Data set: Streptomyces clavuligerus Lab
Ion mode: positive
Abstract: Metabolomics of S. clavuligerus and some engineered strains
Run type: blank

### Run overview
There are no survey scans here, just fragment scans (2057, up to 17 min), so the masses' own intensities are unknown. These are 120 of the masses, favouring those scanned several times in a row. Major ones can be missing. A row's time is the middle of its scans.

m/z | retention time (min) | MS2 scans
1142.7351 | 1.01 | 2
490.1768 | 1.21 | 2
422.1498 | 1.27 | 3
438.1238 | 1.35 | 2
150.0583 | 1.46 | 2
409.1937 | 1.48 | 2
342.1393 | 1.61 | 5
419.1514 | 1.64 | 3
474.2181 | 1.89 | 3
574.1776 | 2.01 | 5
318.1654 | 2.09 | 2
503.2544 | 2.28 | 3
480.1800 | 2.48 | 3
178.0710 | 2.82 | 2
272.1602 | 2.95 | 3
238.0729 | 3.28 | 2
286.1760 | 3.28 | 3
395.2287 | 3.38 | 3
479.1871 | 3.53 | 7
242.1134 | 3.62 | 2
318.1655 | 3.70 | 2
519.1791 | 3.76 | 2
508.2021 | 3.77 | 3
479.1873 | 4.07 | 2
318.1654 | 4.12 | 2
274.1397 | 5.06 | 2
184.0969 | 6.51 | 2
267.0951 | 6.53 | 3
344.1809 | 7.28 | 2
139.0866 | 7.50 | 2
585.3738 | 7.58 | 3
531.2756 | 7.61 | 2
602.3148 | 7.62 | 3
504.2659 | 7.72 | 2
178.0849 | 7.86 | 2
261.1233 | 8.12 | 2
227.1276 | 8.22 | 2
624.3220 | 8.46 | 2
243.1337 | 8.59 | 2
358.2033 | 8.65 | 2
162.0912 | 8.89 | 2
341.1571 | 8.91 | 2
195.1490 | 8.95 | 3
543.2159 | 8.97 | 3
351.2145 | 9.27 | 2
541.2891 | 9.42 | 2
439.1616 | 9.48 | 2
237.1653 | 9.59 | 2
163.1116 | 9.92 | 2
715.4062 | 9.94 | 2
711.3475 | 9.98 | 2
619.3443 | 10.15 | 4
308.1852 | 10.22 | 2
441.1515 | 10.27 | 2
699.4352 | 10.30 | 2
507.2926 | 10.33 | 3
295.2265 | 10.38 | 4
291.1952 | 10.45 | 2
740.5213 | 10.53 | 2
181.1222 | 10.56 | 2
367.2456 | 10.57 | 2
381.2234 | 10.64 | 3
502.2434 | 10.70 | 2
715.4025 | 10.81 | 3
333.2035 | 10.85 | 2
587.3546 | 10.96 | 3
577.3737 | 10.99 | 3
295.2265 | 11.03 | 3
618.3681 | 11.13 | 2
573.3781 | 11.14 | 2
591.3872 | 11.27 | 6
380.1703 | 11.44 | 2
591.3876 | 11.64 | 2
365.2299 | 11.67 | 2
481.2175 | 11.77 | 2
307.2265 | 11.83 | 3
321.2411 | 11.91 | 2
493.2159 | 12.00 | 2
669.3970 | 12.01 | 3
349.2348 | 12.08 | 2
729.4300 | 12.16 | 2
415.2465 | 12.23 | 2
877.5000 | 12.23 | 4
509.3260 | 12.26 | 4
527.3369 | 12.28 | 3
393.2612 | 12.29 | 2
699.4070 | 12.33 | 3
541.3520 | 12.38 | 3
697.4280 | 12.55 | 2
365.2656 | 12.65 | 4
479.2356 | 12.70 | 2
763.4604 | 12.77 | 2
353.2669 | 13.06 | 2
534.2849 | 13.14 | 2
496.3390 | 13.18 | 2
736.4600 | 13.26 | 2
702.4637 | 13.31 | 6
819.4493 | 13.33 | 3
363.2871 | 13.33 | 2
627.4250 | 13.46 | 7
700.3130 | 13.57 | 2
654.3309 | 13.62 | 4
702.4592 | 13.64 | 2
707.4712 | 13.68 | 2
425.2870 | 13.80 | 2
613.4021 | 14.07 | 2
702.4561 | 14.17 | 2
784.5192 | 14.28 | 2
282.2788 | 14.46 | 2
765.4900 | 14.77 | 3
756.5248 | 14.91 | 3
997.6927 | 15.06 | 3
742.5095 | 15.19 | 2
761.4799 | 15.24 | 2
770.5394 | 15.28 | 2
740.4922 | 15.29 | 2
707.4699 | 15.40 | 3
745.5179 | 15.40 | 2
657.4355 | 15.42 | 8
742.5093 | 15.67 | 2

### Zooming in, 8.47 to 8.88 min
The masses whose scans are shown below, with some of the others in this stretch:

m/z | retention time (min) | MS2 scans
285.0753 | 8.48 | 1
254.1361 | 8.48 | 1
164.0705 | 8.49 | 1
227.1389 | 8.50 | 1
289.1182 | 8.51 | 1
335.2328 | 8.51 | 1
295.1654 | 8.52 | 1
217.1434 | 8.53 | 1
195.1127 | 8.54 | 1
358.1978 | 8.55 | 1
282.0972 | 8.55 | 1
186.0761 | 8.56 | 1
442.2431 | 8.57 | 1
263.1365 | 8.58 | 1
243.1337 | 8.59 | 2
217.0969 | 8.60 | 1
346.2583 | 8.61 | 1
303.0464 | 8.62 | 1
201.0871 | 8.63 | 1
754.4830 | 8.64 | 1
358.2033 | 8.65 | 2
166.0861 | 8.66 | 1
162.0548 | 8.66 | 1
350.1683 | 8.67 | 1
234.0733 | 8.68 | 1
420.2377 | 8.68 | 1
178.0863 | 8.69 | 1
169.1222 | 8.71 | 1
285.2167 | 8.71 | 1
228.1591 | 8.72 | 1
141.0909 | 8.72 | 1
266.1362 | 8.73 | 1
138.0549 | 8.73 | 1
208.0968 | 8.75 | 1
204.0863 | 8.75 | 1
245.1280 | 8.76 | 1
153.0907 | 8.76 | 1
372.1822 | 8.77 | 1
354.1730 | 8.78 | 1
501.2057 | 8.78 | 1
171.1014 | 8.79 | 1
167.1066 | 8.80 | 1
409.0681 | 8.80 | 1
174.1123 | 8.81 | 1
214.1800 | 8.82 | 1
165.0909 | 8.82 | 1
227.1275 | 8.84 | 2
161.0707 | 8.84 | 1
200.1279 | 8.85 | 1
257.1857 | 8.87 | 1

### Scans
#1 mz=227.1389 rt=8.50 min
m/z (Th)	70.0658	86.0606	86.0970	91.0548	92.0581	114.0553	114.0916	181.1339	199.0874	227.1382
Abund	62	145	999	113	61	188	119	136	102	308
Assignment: C11H19N2O3+; most likely C11H18N2O3 as [M+H]+. No structure assigned. Estimated probability 0.93. Likely class: Carboxylic acids and derivatives.
Possible structures for C11H18N2O3 [M+H]+ (probability): CC(C)CC1NC(=O)C2C(O)CCN2C1=O, p=0.07; cyclo(L-Leu-L-4-Hyp), CC(C)CC1NC(=O)C2CC(O)CN2C1=O, p=0.06; CC(C)CC1N=C(O)C2CCC(O)N2C1=O, p=0.04; other, p=0.83
Assigned peaks: 70.0658 = C4H8N+; 86.0606 = C4H8NO+; 86.0970 = C5H12N+; 91.0548 = C7H7+; 114.0553 = C5H8NO2+; 114.0916 = C6H12NO+; 181.1339 = C10H17N2O+ loss of CH2O2; 227.1382 = precursor

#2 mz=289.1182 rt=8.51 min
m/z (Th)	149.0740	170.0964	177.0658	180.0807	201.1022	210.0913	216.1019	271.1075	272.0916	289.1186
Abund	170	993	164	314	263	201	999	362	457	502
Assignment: C15H17N2O4+; most likely C15H16N2O4 as [M+H]+. No structure assigned. Estimated probability 0.99.
Assigned peaks: 170.0964 = C12H12N+; 177.0658 = C9H9N2O2+; 180.0807 = C13H10N+; 201.1022 = C12H13N2O+ loss of C3H4O3; 210.0913 = C14H12NO+ loss of CH5NO3; 216.1019 = C13H14NO2+ loss of C2H3NO2; 271.1075 = C15H15N2O3+ loss of H2O; 272.0916 = C15H14NO4+ loss of NH3; 289.1186 = precursor

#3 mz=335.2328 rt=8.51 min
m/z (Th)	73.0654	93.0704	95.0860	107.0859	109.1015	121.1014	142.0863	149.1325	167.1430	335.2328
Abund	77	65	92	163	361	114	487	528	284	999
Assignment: C19H31N2O3+; most likely C19H30N2O3 as [M+H]+. No structure assigned. Estimated probability 0.79.
Assigned peaks: 73.0654 = C4H9O+; 93.0704 = C7H9+; 95.0860 = C7H11+; 107.0859 = C8H11+; 109.1015 = C8H13+; 121.1014 = C9H13+; 142.0863 = C7H12NO2+; 149.1325 = C11H17+; 167.1430 = C11H19O+; 335.2328 = precursor

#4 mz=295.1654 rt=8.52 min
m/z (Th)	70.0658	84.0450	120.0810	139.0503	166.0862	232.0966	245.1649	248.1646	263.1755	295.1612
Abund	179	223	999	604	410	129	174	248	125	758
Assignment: Candidate ion formulas, none certain: C15H23N2O4+, score 0.58. If right, neutral C15H22N2O4, [M+H]+. If C15H23N2O4+: peaks explained: 232.0966 C13H14NO3+, 166.0862 C9H12NO2+, 139.0503 C6H7N2O2+, 120.0810 C8H10N+, 84.0450 C4H6NO+, 70.0658 C4H8N+.

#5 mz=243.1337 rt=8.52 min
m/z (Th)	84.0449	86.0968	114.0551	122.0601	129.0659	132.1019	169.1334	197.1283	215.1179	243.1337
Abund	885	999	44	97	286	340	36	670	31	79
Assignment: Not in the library, but it fragments like Pyroglutamylvaline (CC(C)C(NC(=O)C1CCC(=O)N1)C(=O)O) offset by +14.0157 = +CH2. Likely C11H18N2O4, observed as [M+H]+. Likely change: one more CH2 (methylated form or homolog). Treat the relationship as a lead only.
Assigned peaks: 84.0449 = C4H6NO+; 86.0968 = C5H12N+; 129.0659 = C5H9N2O2+; 132.1019 = C6H14NO2+; 169.1334 = C9H17N2O+ loss of C2H2O3; 197.1283 = C10H17N2O2+ loss of CH2O2; 243.1337 = precursor

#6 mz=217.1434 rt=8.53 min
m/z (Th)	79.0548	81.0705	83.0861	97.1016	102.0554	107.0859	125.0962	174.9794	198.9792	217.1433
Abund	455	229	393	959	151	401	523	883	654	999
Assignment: Small ions: 125.0962 C8H13O+, 97.1016 C7H13+, 83.0861 C6H11+, 81.0705 C6H9+.

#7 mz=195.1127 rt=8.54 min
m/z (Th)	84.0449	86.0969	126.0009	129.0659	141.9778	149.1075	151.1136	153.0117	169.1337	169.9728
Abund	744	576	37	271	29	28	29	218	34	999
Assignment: Ion formula probably C10H15N2O2+. Estimated probability 0.72.
Assigned peaks: 84.0449 = C4H6NO+; 86.0969 = C5H12N+; 129.0659 = C5H9N2O2+ loss of C5H6

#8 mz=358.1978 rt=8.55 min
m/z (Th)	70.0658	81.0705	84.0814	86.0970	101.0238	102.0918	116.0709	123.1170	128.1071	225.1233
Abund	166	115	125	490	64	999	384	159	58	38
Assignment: C16H28N3O6+; most likely C16H27N3O6 as [M+H]+. No structure assigned. Estimated probability 0.81.
Assigned peaks: 70.0658 = C4H8N+; 81.0705 = C6H9+; 84.0814 = C5H10N+; 86.0970 = C5H12N+; 101.0238 = C4H5O3+; 102.0918 = C5H12NO+; 116.0709 = C5H10NO2+; 123.1170 = C9H15+; 128.1071 = C7H14NO+

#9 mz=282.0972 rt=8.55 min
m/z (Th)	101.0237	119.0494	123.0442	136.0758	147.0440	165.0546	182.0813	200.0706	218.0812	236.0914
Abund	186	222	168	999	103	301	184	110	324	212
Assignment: [M+H]+ of C13H15NO6, probably O=C(O)CCC(=O)NC(Cc1ccc(O)cc1)C(=O)O. Estimated probability 0.74. Likely class: Carboxylic acids and derivatives.
Possible structures for C13H15NO6 [M+H]+ (probability): O=C(O)CCC(=O)NC(Cc1ccc(O)cc1)C(=O)O, p=0.74; other, p=0.26
Assigned peaks: 101.0237 = C4H5O3+ from *C(=O)CCC(=O)O; 119.0494 = C8H7O+; 123.0442 = C7H7O2+; 136.0758 = C8H10NO+ tyrosine immonium; 147.0440 = C9H7O2+; 165.0546 = C9H9O3+ from *C(Cc1ccc(O)cc1)C(=O)O; 182.0813 = C9H12NO3+ from *NC(Cc1ccc(O)cc1)C(=O)O; 200.0706 = C12H10NO2+; 218.0812 = C12H12NO3+ loss of CH2O2 + H2O; 236.0914 = C12H14NO4+ loss of CH2O2

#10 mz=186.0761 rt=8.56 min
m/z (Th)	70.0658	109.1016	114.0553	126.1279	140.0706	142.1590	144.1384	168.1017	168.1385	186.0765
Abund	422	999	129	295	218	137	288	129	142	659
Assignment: C8H12NO4+; most likely C8H11NO4 as [M+H]+. No structure assigned.

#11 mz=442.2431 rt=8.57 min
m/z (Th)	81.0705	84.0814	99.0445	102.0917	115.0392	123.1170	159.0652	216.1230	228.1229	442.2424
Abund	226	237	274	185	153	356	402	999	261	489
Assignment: Candidate ion formulas, none certain: C22H36NO8+, score 0.84. If C22H36NO8+: assigned product ions: 228.1229 C11H18NO4+, 216.1230 C10H18NO4+, 159.0652 C7H11O4+, 123.1170 C9H15+, 115.0392 C5H7O3+, 99.0445 C5H7O2+, 81.0705 C6H9+.

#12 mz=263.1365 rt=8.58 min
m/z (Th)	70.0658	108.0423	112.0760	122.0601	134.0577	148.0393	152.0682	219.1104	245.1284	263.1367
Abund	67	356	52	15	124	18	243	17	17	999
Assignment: Ion formula probably C12H20N2NaO3+. Estimated probability 0.70.
Possible structures for C12H20N2O3 [M+Na]+ (probability): 1-[1-[1-(2-oxopyrrolidin-1-yl)ethoxy]ethyl]pyrrolidin-2-one, CC(OC(C)N1CCCC1=O)N1CCCC1=O, p=0.28; C=C(C)C(=O)NC(C)OC(C)NC(=O)C(=C)C, p=0.07; other, p=0.65
Assigned peaks: 70.0658 = C4H8N+; 108.0423 = C4H7NNaO+; 112.0760 = C6H10NO+; 122.0601 = C7H8NO+; 134.0577 = C6H9NNaO+; 152.0682 = C6H11NNaO2+; 219.1104 = C10H16N2NaO2+ loss of C2H4O; 263.1367 = precursor

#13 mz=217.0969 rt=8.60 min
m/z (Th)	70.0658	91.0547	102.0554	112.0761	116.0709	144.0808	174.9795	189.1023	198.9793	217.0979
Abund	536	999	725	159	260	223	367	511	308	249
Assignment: [M+H]+ of C12H12N2O2; best candidate, uncertain: Cyclo-(dehydroAla-Phe), C=C1NC(=O)C(Cc2ccccc2)NC1=O. Estimated probability 0.57.
Possible structures for C12H12N2O2 [M+H]+ (probability): Cyclo-(dehydroAla-Phe), C=C1NC(=O)C(Cc2ccccc2)NC1=O, p=0.57; other, p=0.43
Assigned peaks: 70.0658 = C4H8N+; 91.0547 = C7H7+; 102.0554 = C4H8NO2+; 112.0761 = C6H10NO+; 144.0808 = C10H10N+ loss of C2H3NO2; 189.1023 = C11H13N2O+ loss of CO; 217.0979 = precursor

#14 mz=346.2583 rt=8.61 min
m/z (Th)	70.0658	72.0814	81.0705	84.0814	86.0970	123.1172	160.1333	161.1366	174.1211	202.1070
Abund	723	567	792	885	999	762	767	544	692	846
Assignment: Candidate ion formulas, none certain: C18H36NO5+, score 0.58. If C18H36NO5+: fragments: 202.1070 C9H16NO4+, 160.1333 C8H18NO2+, 123.1172 C9H15+, 86.0970 C5H12N+, 84.0814 C5H10N+, 81.0705 C6H9+, 72.0814 C4H10N+, 70.0658 C4H8N+.

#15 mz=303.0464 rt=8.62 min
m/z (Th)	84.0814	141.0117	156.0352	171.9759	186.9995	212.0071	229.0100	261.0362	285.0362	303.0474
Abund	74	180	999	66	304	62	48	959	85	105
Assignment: C11H15N2O4S2+; most likely C11H14N2O4S2 as [M+H]+. No structure assigned. Estimated probability 0.98.
Assigned peaks: 84.0814 = C5H10N+; 141.0117 = C5H5N2OS+; 156.0352 = C6H8N2OS+•; 186.9995 = C6H7N2OS2+; 229.0100 = C8H9N2O2S2+ loss of C3H6O2; 261.0362 = C9H13N2O3S2+ loss of C2H2O; 285.0362 = C11H13N2O3S2+ loss of H2O; 303.0474 = precursor

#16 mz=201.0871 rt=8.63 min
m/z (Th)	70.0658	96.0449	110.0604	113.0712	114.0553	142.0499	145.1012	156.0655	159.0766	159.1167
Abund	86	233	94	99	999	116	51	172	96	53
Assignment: Composition C8H13N2O4+; not identified further. Estimated probability 0.99. Likely class: Carboxylic acids and derivatives.
Assigned peaks: 70.0658 = C4H8N+; 96.0449 = C5H6NO+; 110.0604 = C6H8NO+ loss of C2H5NO3; 113.0712 = C5H9N2O+ loss of C3H4O3; 114.0553 = C5H8NO2+ loss of C3H5NO2; 142.0499 = C6H8NO3+ loss of C2H5NO; 156.0655 = C7H10NO3+ loss of CH3NO; 159.0766 = C6H11N2O3+ loss of C2H2O

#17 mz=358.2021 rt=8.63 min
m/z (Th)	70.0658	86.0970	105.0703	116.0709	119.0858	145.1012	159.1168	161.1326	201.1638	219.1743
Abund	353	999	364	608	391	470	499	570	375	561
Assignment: Ion formula probably C21H28NO4+. Estimated probability 0.86.
Assigned peaks: 70.0658 = C4H8N+; 86.0970 = C5H12N+; 105.0703 = C8H9+; 116.0709 = C5H10NO2+; 119.0858 = C9H11+; 145.1012 = C11H13+; 159.1168 = C12H15+; 161.1326 = C12H17+; 201.1638 = C15H21+; 219.1743 = C15H23O+

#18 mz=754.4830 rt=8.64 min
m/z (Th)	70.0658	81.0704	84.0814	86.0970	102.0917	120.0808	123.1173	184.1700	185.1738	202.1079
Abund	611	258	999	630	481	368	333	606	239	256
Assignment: Small ions: 123.1173 C9H15+, 120.0808 C8H10N+, 102.0917 C5H12NO+, 86.0970 C5H12N+, 84.0814 C5H10N+, 81.0704 C6H9+, 70.0658 C4H8N+.

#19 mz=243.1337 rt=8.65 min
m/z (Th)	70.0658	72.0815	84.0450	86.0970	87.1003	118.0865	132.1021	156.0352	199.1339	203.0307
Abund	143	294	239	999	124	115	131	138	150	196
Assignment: C11H19N2O4+; most likely C11H18N2O4 as [M+H]+. No structure assigned. Estimated probability 0.83. Likely class: Carboxylic acids and derivatives.
Assigned peaks: 70.0658 = C4H8N+; 72.0815 = C4H10N+; 84.0450 = C4H6NO+; 86.0970 = C5H12N+; 118.0865 = C5H12NO2+; 132.1021 = C6H14NO2+

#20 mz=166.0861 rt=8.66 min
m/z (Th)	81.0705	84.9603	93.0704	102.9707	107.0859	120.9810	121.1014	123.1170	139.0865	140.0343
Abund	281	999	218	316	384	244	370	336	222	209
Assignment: C9H12NO2+; most likely C9H11NO2 as [M+H]+. No structure assigned. Much of the strong signal is not assigned to this ion.

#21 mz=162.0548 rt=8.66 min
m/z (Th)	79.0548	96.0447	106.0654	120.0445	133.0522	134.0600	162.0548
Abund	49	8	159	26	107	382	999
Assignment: Composition C9H8NO2+; not identified further. Estimated probability 1.00.
Possible structures for C9H7NO2 [M+H]+ (probability): 1-Methylisatin, CN1C(=O)C(=O)c2ccccc21, p=0.41; Cn1c2occc2c2ccoc21, p=0.03; other, p=0.56
Assigned peaks: 79.0548 = C6H7+ loss of C3HNO2; 106.0654 = C7H8N+ loss of C2O2; 120.0445 = C7H6NO+ loss of C2H2O; 133.0522 = C8H7NO+•; 134.0600 = C8H8NO+ loss of CO; 162.0548 = precursor

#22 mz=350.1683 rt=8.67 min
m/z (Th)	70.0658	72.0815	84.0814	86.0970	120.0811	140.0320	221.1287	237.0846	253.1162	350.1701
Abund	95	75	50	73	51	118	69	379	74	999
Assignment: Small ions: 120.0811 C8H10N+, 86.0970 C5H12N+, 84.0814 C5H10N+, 72.0815 C4H10N+, 70.0658 C4H8N+.

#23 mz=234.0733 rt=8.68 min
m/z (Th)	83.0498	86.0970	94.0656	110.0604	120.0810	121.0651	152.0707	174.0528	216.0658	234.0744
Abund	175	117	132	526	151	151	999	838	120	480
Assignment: C10H13NNaO4+; most likely C10H13NO4 as [M+Na]+. No structure assigned. Estimated probability 0.93.
Assigned peaks: 83.0498 = C5H7O+; 94.0656 = C6H8N+; 110.0604 = C6H8NO+; 120.0810 = C8H10N+; 121.0651 = C8H9O+; 152.0707 = C8H10NO2+ loss of C2H3NaO2; 174.0528 = C8H9NNaO2+ loss of C2H4O2; 234.0744 = precursor

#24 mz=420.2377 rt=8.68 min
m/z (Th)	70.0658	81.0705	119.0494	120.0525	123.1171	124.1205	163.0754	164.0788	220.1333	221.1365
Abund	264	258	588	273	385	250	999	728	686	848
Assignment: Small ions: 123.1171 C9H15+, 81.0705 C6H9+, 70.0658 C4H8N+.

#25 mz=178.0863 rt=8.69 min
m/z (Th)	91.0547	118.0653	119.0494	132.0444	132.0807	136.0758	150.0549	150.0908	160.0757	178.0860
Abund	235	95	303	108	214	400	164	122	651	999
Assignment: Composition C10H12NO2+; not identified further. Estimated probability 0.99.
Assigned peaks: 91.0547 = C7H7+ loss of C3H5NO2; 118.0653 = C8H8N+ loss of C2H4O2; 119.0494 = C8H7O+ loss of C2H5NO; 132.0444 = C8H6NO+ loss of C2H6O; 132.0807 = C9H10N+ loss of CH2O2; 136.0758 = C8H10NO+ loss of C2H2O; 150.0549 = C8H8NO2+ loss of C2H4; 150.0908 = C9H12NO+ loss of CO; 160.0757 = C10H10NO+ loss of H2O; 178.0860 = precursor

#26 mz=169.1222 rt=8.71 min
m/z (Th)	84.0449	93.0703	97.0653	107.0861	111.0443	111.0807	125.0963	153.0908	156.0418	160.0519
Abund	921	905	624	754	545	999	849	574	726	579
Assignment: Small ions: 125.0963 C8H13O+, 111.0807 C7H11O+, 111.0443 C6H7O2+, 107.0861 C8H11+, 97.0653 C6H9O+, 93.0703 C7H9+.

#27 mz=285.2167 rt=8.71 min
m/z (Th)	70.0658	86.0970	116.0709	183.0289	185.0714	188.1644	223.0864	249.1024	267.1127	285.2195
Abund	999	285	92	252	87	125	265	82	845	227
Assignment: Small ions: 116.0709 C5H10NO2+, 86.0970 C5H12N+, 70.0658 C4H8N+.

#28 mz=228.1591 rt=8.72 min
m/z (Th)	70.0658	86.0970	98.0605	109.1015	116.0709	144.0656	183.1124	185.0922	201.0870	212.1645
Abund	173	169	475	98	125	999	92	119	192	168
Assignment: Ion formula probably C12H22NO3+. Estimated probability 0.86.
Assigned peaks: 70.0658 = C4H8N+; 86.0970 = C5H12N+; 98.0605 = C5H8NO+; 109.1015 = C8H13+; 116.0709 = C5H10NO2+; 144.0656 = C6H10NO3+ loss of C6H12

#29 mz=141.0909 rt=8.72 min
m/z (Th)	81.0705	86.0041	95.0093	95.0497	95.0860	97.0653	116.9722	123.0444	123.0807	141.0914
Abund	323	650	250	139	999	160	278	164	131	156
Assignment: C8H13O2+; most likely C8H12O2 as [M+H]+. No structure assigned. Estimated probability 0.87.
Assigned peaks: 81.0705 = C6H9+ loss of C2H4O2; 95.0497 = C6H7O+ loss of C2H6O; 95.0860 = C7H11+ loss of CH2O2; 97.0653 = C6H9O+ loss of C2H4O; 123.0807 = C8H11O+ loss of H2O; 141.0914 = precursor

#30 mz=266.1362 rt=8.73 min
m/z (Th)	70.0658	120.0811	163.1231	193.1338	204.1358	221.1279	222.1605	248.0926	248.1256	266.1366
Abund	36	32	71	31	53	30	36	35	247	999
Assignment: Composition C12H21NNaO4+; not identified further. Estimated probability 0.94.
Assigned peaks: 70.0658 = C4H8N+; 120.0811 = C8H10N+; 204.1358 = C11H19NNaO+ loss of CH2O3; 248.1256 = C12H19NNaO3+ loss of H2O; 266.1366 = precursor

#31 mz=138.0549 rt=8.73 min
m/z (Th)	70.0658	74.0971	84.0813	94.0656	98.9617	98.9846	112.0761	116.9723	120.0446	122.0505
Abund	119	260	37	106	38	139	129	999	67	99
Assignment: Composition C7H8NO2+; not identified further. Much of the strong signal is not assigned to this ion.

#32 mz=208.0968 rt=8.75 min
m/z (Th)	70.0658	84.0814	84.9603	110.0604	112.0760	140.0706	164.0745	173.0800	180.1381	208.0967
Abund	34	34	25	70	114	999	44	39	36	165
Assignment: C11H14NO3+; most likely C11H13NO3 as [M+H]+. No structure assigned. Estimated probability 0.97.
Possible structures for C11H13NO3 [M+H]+ (probability): 1-[2-(furan-2-yl)-2-oxoethyl]piperidin-2-one, O=C(CN1CCCCC1=O)c1ccco1, p=0.38; other, p=0.62
Assigned peaks: 110.0604 = C6H8NO+ loss of C5H6O2; 112.0760 = C6H10NO+ loss of C5H4O2; 140.0706 = C7H10NO2+ loss of C4H4O; 208.0967 = precursor

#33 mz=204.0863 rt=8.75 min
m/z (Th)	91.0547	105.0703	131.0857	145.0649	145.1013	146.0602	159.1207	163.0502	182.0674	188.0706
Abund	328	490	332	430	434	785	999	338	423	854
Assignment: Ion formula probably C8H14NO5+. This spectrum alone may not be enough to confirm it. Much of the strong signal is not assigned to this ion.

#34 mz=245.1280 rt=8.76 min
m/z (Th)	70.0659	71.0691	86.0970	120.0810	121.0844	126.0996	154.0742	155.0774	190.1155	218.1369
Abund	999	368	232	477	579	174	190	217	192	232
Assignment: [M+H]+ of C14H16N2O2; probably cyclo(L-Phe-D-Pro), O=C1NC(Cc2ccccc2)C(=O)N2CCCC12 or a near isomer. Much of the strong signal is not assigned to this ion.

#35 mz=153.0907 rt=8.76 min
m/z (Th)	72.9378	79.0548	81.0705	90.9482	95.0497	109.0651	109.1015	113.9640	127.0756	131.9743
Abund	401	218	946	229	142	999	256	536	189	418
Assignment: Composition C9H13O2+; not identified further. Estimated probability 1.00.
Possible structures (probability): Cc1ccc(C(C)CC=O)o1 as [M+H]+, p=0.05; 4-methoxy-2-propyl-2,3-dihydropyran-6-one, CCCC1CC(OC)=CC(=O)O1 as [M+H-H2O]+, p=0.04; 4-hydroxybut-2-enyl 2-methylbut-2-enoate, CC=C(C)C(=O)OCC=CCO as [M+H-H2O]+, p=0.04; other, p=0.87
Assigned peaks: 79.0548 = C6H7+ loss of C3H6O2; 81.0705 = C6H9+ loss of C3H4O2; 95.0497 = C6H7O+ loss of C3H6O; 109.0651 = C7H9O+ loss of C2H4O; 109.1015 = C8H13+ loss of CO2; 127.0756 = C7H11O2+ loss of C2H2

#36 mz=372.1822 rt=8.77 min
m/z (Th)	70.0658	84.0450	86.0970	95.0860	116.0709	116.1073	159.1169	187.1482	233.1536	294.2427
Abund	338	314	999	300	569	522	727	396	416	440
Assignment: Ion formula probably C21H26NO5+. A better scan would help confirm this. Estimated probability 0.68.
Assigned peaks: 70.0658 = C4H8N+; 84.0450 = C4H6NO+; 86.0970 = C5H12N+; 95.0860 = C7H11+; 116.0709 = C5H10NO2+; 116.1073 = C6H14NO+; 159.1169 = C12H15+; 187.1482 = C14H19+; 233.1536 = C15H21O2+

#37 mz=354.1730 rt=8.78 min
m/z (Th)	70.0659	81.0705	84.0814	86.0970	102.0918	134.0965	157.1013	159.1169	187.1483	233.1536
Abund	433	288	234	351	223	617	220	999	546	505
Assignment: C18H28NO4S+; most likely C18H27NO4S as [M+H]+. No structure assigned. Estimated probability 0.95.
Assigned peaks: 70.0659 = C4H8N+; 81.0705 = C6H9+; 84.0814 = C5H10N+; 86.0970 = C5H12N+; 102.0918 = C5H12NO+; 134.0965 = C9H12N+; 157.1013 = C12H13+; 159.1169 = C12H15+; 187.1483 = C14H19+; 233.1536 = C15H21O2+

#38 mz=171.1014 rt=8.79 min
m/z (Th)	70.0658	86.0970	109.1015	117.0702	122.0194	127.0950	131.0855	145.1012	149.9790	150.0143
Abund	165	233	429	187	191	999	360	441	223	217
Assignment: Mass differences fit 3 H2O to 117.0702. Small ions: 109.1015 C8H13+.

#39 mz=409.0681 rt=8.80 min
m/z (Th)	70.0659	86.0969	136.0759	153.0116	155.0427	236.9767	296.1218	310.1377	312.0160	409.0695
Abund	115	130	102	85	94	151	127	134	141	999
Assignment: Small ions: 136.0759 C8H10NO+, 86.0969 C5H12N+.

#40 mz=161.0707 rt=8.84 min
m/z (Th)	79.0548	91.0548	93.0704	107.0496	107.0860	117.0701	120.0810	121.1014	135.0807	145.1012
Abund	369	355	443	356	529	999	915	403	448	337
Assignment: Ion formula probably C9H9N2O+. Much of the strong signal is not assigned to this ion.

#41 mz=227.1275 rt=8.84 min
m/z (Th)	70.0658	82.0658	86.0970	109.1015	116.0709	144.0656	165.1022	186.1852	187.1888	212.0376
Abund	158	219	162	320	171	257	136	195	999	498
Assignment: Small ions: 165.1022 C9H13N2O+, 109.1015 C8H13+, 86.0970 C5H12N+, 82.0658 C5H8N+, 70.0658 C4H8N+.

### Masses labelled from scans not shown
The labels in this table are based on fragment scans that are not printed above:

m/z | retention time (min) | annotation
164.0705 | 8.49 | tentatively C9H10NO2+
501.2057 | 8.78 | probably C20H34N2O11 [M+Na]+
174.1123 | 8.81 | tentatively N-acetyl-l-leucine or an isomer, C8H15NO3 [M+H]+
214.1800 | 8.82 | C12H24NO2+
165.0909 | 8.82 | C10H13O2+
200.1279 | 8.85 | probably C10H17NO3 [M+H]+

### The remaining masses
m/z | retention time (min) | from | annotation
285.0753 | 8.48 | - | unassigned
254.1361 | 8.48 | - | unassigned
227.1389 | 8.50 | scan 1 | probably C11H18N2O3 [M+H]+
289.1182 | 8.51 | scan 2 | probably C15H16N2O4 [M+H]+
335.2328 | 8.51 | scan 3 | probably C19H30N2O3 [M+H]+
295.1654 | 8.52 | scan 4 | unassigned
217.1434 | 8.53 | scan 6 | unassigned
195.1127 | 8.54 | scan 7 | tentatively C10H15N2O2+
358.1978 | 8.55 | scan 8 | probably C16H27N3O6 [M+H]+
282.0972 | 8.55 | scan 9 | likely O=C(O)CCC(=O)NC(Cc1ccc(O)cc1)C(=O)O, C13H15NO6 [M+H]+
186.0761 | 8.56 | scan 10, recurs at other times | probably C8H11NO4 [M+H]+ (perhaps background, or a peak's tail)
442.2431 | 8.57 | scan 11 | unassigned
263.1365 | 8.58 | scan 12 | tentatively C12H20N2NaO3+
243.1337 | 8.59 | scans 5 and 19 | probably C11H18N2O4 [M+H]+
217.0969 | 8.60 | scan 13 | tentatively Cyclo-(dehydroAla-Phe), C12H12N2O2 [M+H]+
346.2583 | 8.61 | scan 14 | unassigned
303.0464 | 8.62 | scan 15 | probably C11H14N2O4S2 [M+H]+
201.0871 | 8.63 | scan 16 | C8H13N2O4+
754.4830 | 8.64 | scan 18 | unassigned
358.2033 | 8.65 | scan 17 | tentatively C21H28NO4+
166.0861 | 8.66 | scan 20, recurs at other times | probably C9H11NO2 [M+H]+ (the spectrum may be mixed) (perhaps background, or a peak's tail)
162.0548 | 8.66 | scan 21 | C9H8NO2+
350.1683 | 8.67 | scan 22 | unassigned
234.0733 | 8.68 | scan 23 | probably C10H13NO4 [M+Na]+
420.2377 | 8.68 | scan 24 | unassigned
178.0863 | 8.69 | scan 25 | C10H12NO2+
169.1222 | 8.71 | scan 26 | unassigned
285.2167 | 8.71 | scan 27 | unassigned
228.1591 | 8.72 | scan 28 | tentatively C12H22NO3+
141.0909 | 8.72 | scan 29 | probably C8H12O2 [M+H]+
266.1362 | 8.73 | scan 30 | C12H21NNaO4+
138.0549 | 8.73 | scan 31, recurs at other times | probably C7H8NO2+ (the spectrum may be mixed) (perhaps background, or a peak's tail)
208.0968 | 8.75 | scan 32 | probably C11H13NO3 [M+H]+
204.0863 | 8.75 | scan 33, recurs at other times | tentatively C8H14NO5+ (the spectrum may be mixed) (perhaps background, or a peak's tail)
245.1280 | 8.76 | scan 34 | likely cyclo(L-Phe-D-Pro) or an isomer, C14H16N2O2 [M+H]+ (the spectrum may be mixed)
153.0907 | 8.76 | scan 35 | C9H13O2+
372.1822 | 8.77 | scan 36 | tentatively C21H26NO5+
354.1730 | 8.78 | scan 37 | probably C18H27NO4S [M+H]+
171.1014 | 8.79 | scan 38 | unassigned
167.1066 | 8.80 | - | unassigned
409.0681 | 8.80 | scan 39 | unassigned
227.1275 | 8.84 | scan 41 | unassigned
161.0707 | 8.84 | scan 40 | tentatively C9H9N2O+ (the spectrum may be mixed)
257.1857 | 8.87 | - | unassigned